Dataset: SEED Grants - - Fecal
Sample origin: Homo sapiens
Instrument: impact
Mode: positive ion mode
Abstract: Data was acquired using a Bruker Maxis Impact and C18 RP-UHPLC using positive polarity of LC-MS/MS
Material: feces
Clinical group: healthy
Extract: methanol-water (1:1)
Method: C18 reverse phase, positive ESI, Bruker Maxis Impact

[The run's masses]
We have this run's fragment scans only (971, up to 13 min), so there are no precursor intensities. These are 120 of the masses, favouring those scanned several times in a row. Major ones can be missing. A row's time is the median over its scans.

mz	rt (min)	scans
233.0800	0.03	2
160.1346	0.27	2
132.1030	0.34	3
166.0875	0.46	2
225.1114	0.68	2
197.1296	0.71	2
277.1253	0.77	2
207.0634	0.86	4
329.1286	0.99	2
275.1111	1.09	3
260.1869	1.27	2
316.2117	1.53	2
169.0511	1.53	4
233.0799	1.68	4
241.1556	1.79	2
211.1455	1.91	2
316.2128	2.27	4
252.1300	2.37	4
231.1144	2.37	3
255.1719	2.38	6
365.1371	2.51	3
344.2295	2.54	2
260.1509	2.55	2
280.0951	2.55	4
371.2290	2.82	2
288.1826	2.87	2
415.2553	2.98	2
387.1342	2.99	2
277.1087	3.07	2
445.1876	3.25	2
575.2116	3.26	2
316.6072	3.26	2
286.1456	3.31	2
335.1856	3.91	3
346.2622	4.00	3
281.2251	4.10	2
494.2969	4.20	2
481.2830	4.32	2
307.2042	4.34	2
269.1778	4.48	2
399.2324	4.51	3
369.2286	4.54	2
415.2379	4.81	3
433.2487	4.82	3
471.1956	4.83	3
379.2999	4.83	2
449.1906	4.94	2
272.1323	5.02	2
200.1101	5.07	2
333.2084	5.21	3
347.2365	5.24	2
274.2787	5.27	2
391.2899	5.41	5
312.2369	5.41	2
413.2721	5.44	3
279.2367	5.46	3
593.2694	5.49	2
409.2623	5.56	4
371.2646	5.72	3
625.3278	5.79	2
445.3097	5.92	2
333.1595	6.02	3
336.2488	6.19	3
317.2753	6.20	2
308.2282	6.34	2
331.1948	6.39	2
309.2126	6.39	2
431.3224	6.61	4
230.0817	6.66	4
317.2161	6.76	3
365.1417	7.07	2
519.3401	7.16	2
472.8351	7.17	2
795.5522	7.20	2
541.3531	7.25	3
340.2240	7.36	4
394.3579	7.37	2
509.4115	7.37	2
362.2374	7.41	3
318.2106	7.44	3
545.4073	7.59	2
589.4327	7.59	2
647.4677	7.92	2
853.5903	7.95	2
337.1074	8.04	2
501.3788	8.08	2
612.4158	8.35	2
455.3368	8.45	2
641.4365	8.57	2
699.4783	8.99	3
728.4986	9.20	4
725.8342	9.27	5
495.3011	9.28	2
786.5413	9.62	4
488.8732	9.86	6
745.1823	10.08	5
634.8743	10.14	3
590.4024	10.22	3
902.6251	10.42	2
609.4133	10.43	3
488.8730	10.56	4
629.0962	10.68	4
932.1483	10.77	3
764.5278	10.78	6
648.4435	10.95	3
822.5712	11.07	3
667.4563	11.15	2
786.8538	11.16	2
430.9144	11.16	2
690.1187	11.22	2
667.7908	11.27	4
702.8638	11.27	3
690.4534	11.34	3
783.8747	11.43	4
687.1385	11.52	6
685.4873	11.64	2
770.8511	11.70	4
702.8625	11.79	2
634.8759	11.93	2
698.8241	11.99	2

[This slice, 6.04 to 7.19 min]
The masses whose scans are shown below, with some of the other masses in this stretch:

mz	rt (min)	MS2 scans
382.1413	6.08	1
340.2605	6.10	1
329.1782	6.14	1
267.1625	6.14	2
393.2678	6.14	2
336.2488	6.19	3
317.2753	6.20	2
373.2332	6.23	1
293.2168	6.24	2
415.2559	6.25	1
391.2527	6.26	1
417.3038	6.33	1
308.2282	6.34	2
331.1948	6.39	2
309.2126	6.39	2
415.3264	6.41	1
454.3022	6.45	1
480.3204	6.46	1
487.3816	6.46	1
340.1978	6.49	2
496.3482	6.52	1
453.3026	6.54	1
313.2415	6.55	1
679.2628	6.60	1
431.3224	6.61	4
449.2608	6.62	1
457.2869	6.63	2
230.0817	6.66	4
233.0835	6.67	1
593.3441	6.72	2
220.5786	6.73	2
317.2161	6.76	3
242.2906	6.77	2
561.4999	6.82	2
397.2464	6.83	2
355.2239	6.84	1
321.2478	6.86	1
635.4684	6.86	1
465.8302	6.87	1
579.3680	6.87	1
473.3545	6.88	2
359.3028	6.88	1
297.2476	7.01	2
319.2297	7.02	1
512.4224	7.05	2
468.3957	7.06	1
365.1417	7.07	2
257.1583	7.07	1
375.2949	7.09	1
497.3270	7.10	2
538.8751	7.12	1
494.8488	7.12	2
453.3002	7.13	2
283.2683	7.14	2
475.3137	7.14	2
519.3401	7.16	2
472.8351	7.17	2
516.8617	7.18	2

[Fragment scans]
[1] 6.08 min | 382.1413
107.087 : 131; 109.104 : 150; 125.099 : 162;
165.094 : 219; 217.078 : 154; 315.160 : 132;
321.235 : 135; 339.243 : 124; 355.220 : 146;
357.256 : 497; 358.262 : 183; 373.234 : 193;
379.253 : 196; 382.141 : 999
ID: Small ions: 107.087 C8H11+. Formula: undetermined. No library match.

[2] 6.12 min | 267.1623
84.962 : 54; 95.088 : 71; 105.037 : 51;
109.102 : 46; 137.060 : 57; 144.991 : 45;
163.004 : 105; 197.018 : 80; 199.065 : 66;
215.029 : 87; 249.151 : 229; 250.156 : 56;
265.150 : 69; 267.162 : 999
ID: Tentative composition C15H23O4+. This scan alone may not settle the call.

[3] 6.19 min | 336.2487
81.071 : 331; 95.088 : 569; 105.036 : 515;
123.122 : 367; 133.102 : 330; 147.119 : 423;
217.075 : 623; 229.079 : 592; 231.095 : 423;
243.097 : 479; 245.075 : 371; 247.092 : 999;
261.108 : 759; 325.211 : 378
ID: Small ions: 81.071 C6H9+. Formula: undetermined. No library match.

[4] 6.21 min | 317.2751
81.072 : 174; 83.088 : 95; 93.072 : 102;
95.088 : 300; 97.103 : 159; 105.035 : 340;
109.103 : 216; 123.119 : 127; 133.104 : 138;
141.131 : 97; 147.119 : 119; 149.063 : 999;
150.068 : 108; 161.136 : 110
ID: Small ions: 109.103 C8H13+, 81.072 C6H9+. Formula: undetermined. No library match.

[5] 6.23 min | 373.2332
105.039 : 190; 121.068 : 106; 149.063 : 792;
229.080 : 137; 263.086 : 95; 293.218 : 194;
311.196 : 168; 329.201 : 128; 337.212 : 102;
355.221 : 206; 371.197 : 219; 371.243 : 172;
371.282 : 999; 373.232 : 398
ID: Precursor loses H2O to 355.221, 2 H2O to 337.212. Formula: undetermined. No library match.

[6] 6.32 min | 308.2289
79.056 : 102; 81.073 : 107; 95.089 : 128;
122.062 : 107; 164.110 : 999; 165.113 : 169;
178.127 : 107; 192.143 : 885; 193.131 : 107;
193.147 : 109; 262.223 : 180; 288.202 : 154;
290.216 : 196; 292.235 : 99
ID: Precursor loses H2O to 290.216, CH2O2 to 262.223. Formula: undetermined. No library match.

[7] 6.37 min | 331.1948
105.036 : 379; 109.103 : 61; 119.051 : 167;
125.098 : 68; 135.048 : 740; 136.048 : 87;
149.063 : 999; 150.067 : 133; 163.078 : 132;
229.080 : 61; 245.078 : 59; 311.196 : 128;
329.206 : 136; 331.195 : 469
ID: Tentative composition C20H27O4+. This scan alone may not settle the call. Much of the strong signal is not assigned to this ion.

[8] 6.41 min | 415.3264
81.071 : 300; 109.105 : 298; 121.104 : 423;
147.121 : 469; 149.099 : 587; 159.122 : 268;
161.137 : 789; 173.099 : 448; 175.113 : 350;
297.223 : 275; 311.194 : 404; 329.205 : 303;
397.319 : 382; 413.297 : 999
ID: Precursor loses H2O to 397.319. Small ions: 81.071 C6H9+. Formula: undetermined. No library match.

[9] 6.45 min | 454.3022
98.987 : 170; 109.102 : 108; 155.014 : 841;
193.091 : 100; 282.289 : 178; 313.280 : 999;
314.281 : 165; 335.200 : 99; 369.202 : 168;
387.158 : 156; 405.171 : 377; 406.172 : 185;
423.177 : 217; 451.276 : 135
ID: Precursor loses C2H8NO4P to 313.280. Small ions: 109.102 C8H13+. Formula: undetermined. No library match.

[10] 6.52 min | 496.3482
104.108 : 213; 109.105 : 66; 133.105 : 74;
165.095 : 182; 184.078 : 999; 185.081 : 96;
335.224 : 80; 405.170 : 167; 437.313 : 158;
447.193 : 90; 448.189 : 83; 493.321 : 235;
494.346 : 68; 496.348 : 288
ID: Small ions: 104.108 C5H14NO+. Commonly read as 104.108 (choline), though other structures fit. Tentative formulas, best first: C28H50NO4S+ 0.12. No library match.

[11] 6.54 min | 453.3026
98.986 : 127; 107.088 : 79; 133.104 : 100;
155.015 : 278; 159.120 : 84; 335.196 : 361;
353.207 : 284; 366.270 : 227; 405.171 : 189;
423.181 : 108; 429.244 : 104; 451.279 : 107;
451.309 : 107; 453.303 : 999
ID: Formula: undetermined. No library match.

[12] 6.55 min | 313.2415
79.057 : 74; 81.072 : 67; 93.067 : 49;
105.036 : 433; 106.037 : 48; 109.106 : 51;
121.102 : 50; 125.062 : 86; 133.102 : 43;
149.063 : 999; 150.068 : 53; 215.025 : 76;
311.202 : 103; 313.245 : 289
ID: Tentative composition C18H33O4+. The call may need more than this one scan. Much of the strong signal is not assigned to this ion.

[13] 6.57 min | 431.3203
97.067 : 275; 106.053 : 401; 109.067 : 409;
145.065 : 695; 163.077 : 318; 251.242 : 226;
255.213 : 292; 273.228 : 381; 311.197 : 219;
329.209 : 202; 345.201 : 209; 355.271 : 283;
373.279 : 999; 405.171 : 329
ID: Tentative composition C27H43O4+. This scan alone may not settle the call. Much of the strong signal is not assigned to this ion.

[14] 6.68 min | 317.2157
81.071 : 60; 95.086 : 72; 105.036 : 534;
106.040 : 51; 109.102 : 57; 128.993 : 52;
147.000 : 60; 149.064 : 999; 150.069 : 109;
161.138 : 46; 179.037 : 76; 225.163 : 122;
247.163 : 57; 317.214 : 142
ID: Small ions: 95.086 C7H11+, 81.071 C6H9+. Tentative formulas, best first: C17H33O3S+ 0.31. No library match.

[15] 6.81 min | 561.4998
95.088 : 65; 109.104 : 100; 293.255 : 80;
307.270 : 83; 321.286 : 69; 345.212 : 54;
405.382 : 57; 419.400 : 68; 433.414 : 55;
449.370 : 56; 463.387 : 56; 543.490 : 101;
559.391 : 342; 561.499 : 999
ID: Precursor loses H2O to 543.490. Formula: undetermined. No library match.

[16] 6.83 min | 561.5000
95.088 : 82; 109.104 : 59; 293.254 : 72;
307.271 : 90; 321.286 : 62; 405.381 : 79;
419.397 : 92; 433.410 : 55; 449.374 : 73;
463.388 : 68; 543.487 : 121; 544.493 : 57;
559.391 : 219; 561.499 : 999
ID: Precursor loses H2O to 543.487. Formula: undetermined. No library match.

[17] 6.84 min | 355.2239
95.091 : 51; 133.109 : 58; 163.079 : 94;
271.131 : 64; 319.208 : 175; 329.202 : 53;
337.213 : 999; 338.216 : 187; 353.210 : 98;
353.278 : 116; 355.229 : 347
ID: Precursor loses H2O to 337.213. Tentative formulas, best first: C23H31O3+ 0.65. Assuming C23H31O3+: fragments: 337.213 C23H29O2+, 319.208 C23H27O+, 271.131 C17H19O3+. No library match.

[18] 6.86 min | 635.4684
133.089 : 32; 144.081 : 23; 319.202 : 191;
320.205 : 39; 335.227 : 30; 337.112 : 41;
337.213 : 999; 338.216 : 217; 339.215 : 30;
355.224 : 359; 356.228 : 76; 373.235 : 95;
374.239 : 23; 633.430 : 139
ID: Tentative formulas, best first: C36H63N2O7+ 0.11. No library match.

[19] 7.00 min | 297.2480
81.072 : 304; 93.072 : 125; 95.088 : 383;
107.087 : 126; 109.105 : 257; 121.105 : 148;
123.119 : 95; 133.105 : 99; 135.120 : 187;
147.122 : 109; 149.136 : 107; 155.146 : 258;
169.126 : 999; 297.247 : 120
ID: Small ions: 81.072 C6H9+. Formula: undetermined. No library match.

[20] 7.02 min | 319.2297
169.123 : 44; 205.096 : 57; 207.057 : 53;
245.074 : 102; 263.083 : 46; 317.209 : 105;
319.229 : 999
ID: Tentative composition C20H31O3+. This scan alone may not settle the call.

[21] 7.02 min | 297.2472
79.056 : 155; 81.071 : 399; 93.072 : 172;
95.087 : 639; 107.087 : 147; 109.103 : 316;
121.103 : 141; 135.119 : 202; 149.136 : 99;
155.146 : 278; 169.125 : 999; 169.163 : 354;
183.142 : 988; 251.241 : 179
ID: Precursor loses CH2O2 to 251.241. Small ions: 121.103 C9H13+, 109.103 C8H13+, 107.087 C8H11+, 95.087 C7H11+, 93.072 C7H9+, 81.071 C6H9+, 79.056 C6H7+. Formula: undetermined. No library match.

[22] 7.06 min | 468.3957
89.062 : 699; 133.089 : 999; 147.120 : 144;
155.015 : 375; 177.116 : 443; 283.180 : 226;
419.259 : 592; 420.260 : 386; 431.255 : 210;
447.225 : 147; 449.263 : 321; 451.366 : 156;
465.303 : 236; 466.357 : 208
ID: Tentative composition C24H54NO7+. The call may need more than this one scan.

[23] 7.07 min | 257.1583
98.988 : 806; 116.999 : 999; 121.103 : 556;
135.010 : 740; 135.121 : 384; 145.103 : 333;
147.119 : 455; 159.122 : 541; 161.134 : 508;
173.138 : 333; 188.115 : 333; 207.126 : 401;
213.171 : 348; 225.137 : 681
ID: Small ions: 121.103 C9H13+. Formula: undetermined. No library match.

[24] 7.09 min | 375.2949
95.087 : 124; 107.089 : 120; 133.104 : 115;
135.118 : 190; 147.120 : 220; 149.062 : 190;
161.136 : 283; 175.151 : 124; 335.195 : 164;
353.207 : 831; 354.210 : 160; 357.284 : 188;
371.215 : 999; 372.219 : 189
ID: Precursor loses H2O to 357.284. Small ions: 135.118 C10H15+, 95.087 C7H11+. Formula: undetermined. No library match.

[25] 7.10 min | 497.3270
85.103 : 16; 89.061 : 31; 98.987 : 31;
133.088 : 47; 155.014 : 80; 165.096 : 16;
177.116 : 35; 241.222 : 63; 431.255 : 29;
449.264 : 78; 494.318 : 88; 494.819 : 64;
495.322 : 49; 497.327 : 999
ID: Small ions: 89.061 C4H9O2+, 85.103 C6H13+. Commonly read as 89.061 (polyethylene glycol unit), though other structures fit. Formula: undetermined. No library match.

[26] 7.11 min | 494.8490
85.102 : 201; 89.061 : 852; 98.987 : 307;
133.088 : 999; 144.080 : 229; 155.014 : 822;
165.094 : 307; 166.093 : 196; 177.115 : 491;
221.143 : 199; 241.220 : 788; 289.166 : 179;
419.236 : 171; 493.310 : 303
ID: Small ions: 89.061 C4H9O2+, 85.102 C6H13+. Commonly read as 89.061 (polyethylene glycol unit), though other structures fit. Formula: undetermined. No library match.

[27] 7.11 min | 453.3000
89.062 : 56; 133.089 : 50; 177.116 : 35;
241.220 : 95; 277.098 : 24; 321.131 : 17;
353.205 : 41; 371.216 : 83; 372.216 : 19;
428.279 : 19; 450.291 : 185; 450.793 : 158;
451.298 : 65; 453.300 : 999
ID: Small ions: 89.062 C4H9O2+. Commonly read as 89.062 (polyethylene glycol unit), though other structures fit. Formula: undetermined. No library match.

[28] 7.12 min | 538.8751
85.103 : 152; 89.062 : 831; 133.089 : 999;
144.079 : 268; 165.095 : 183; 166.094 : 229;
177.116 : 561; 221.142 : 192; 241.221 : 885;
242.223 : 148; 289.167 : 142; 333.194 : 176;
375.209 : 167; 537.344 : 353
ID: Small ions: 89.062 C4H9O2+. Commonly read as 89.062 (polyethylene glycol unit), though other structures fit. Formula: undetermined. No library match.

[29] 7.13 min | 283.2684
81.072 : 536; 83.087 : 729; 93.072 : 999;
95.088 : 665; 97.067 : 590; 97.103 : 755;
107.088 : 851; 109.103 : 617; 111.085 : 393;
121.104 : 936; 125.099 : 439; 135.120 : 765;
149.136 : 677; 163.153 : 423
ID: Small ions: 95.088 C7H11+, 83.087 C6H11+, 81.072 C6H9+. Formula: undetermined. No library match.

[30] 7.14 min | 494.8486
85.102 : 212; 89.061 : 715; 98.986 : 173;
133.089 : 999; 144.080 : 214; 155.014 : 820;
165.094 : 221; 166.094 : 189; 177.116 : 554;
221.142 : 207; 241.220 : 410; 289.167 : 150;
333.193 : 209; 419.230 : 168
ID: Small ions: 89.061 C4H9O2+, 85.102 C6H13+. Commonly read as 89.061 (polyethylene glycol unit), though other structures fit. Formula: undetermined. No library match.

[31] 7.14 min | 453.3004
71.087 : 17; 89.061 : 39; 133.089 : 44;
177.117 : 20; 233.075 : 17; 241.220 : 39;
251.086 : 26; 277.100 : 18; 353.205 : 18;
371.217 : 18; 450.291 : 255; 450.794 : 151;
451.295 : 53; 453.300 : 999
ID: Small ions: 89.061 C4H9O2+, 71.087 C5H11+. Commonly read as 89.061 (polyethylene glycol unit), though other structures fit. Formula: undetermined. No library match.

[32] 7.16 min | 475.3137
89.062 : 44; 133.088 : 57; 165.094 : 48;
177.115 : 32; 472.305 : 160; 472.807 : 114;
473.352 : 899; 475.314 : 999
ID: Tentative composition C27H43N2O5+. The call may need more than this one scan.

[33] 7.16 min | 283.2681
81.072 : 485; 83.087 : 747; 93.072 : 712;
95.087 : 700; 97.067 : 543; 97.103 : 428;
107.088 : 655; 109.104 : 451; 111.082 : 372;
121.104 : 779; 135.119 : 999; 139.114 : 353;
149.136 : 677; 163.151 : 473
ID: Small ions: 139.114 C9H15O+, 97.103 C7H13+, 97.067 C6H9O+, 95.087 C7H11+, 83.087 C6H11+, 81.072 C6H9+. Formula: undetermined. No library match.

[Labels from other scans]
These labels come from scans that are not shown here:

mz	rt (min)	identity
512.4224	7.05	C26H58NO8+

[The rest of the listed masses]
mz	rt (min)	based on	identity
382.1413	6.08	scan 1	no label
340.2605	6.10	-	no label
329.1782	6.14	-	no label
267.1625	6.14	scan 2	tentatively C15H23O4+
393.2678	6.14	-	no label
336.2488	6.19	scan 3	no label
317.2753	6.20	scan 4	no label
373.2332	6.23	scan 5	no label
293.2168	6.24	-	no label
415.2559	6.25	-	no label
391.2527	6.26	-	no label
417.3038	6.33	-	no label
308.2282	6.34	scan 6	no label
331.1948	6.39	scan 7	tentatively C20H27O4+ (the spectrum may be mixed)
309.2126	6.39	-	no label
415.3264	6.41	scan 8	no label
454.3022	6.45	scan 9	no label
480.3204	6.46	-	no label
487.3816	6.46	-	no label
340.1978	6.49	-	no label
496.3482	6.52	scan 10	no label
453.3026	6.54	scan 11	no label
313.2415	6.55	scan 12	tentatively C18H33O4+ (the spectrum may be mixed)
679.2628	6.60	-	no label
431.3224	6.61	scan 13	tentatively C27H43O4+ (the spectrum may be mixed)
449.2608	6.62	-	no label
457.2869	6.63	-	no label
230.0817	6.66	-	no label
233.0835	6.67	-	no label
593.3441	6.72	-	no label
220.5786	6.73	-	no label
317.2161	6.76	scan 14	no label
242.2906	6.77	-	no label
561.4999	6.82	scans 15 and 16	no label
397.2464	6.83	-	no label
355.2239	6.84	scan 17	no label
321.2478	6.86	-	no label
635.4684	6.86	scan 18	no label
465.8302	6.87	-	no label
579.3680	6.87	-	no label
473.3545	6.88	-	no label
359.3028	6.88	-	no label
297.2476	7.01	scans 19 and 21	no label
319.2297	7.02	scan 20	tentatively C20H31O3+
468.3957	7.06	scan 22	tentatively C24H54NO7+
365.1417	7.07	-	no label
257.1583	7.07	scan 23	no label
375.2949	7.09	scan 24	no label
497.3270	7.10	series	likely an ethoxylated polymer, in a series 44.026 Da apart in neutral mass
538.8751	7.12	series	likely an ethoxylated polymer, in a series 44.026 Da apart in neutral mass
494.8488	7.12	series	likely an ethoxylated polymer, in a series 44.026 Da apart in neutral mass
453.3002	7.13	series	likely an ethoxylated polymer, in a series 44.026 Da apart in neutral mass
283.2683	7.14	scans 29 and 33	no label
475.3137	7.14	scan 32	tentatively C27H43N2O5+
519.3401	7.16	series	likely an ethoxylated polymer, in a series 44.026 Da apart in neutral mass
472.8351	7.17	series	likely an ethoxylated polymer, in a series 44.026 Da apart in neutral mass
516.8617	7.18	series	likely an ethoxylated polymer, in a series 44.026 Da apart in neutral mass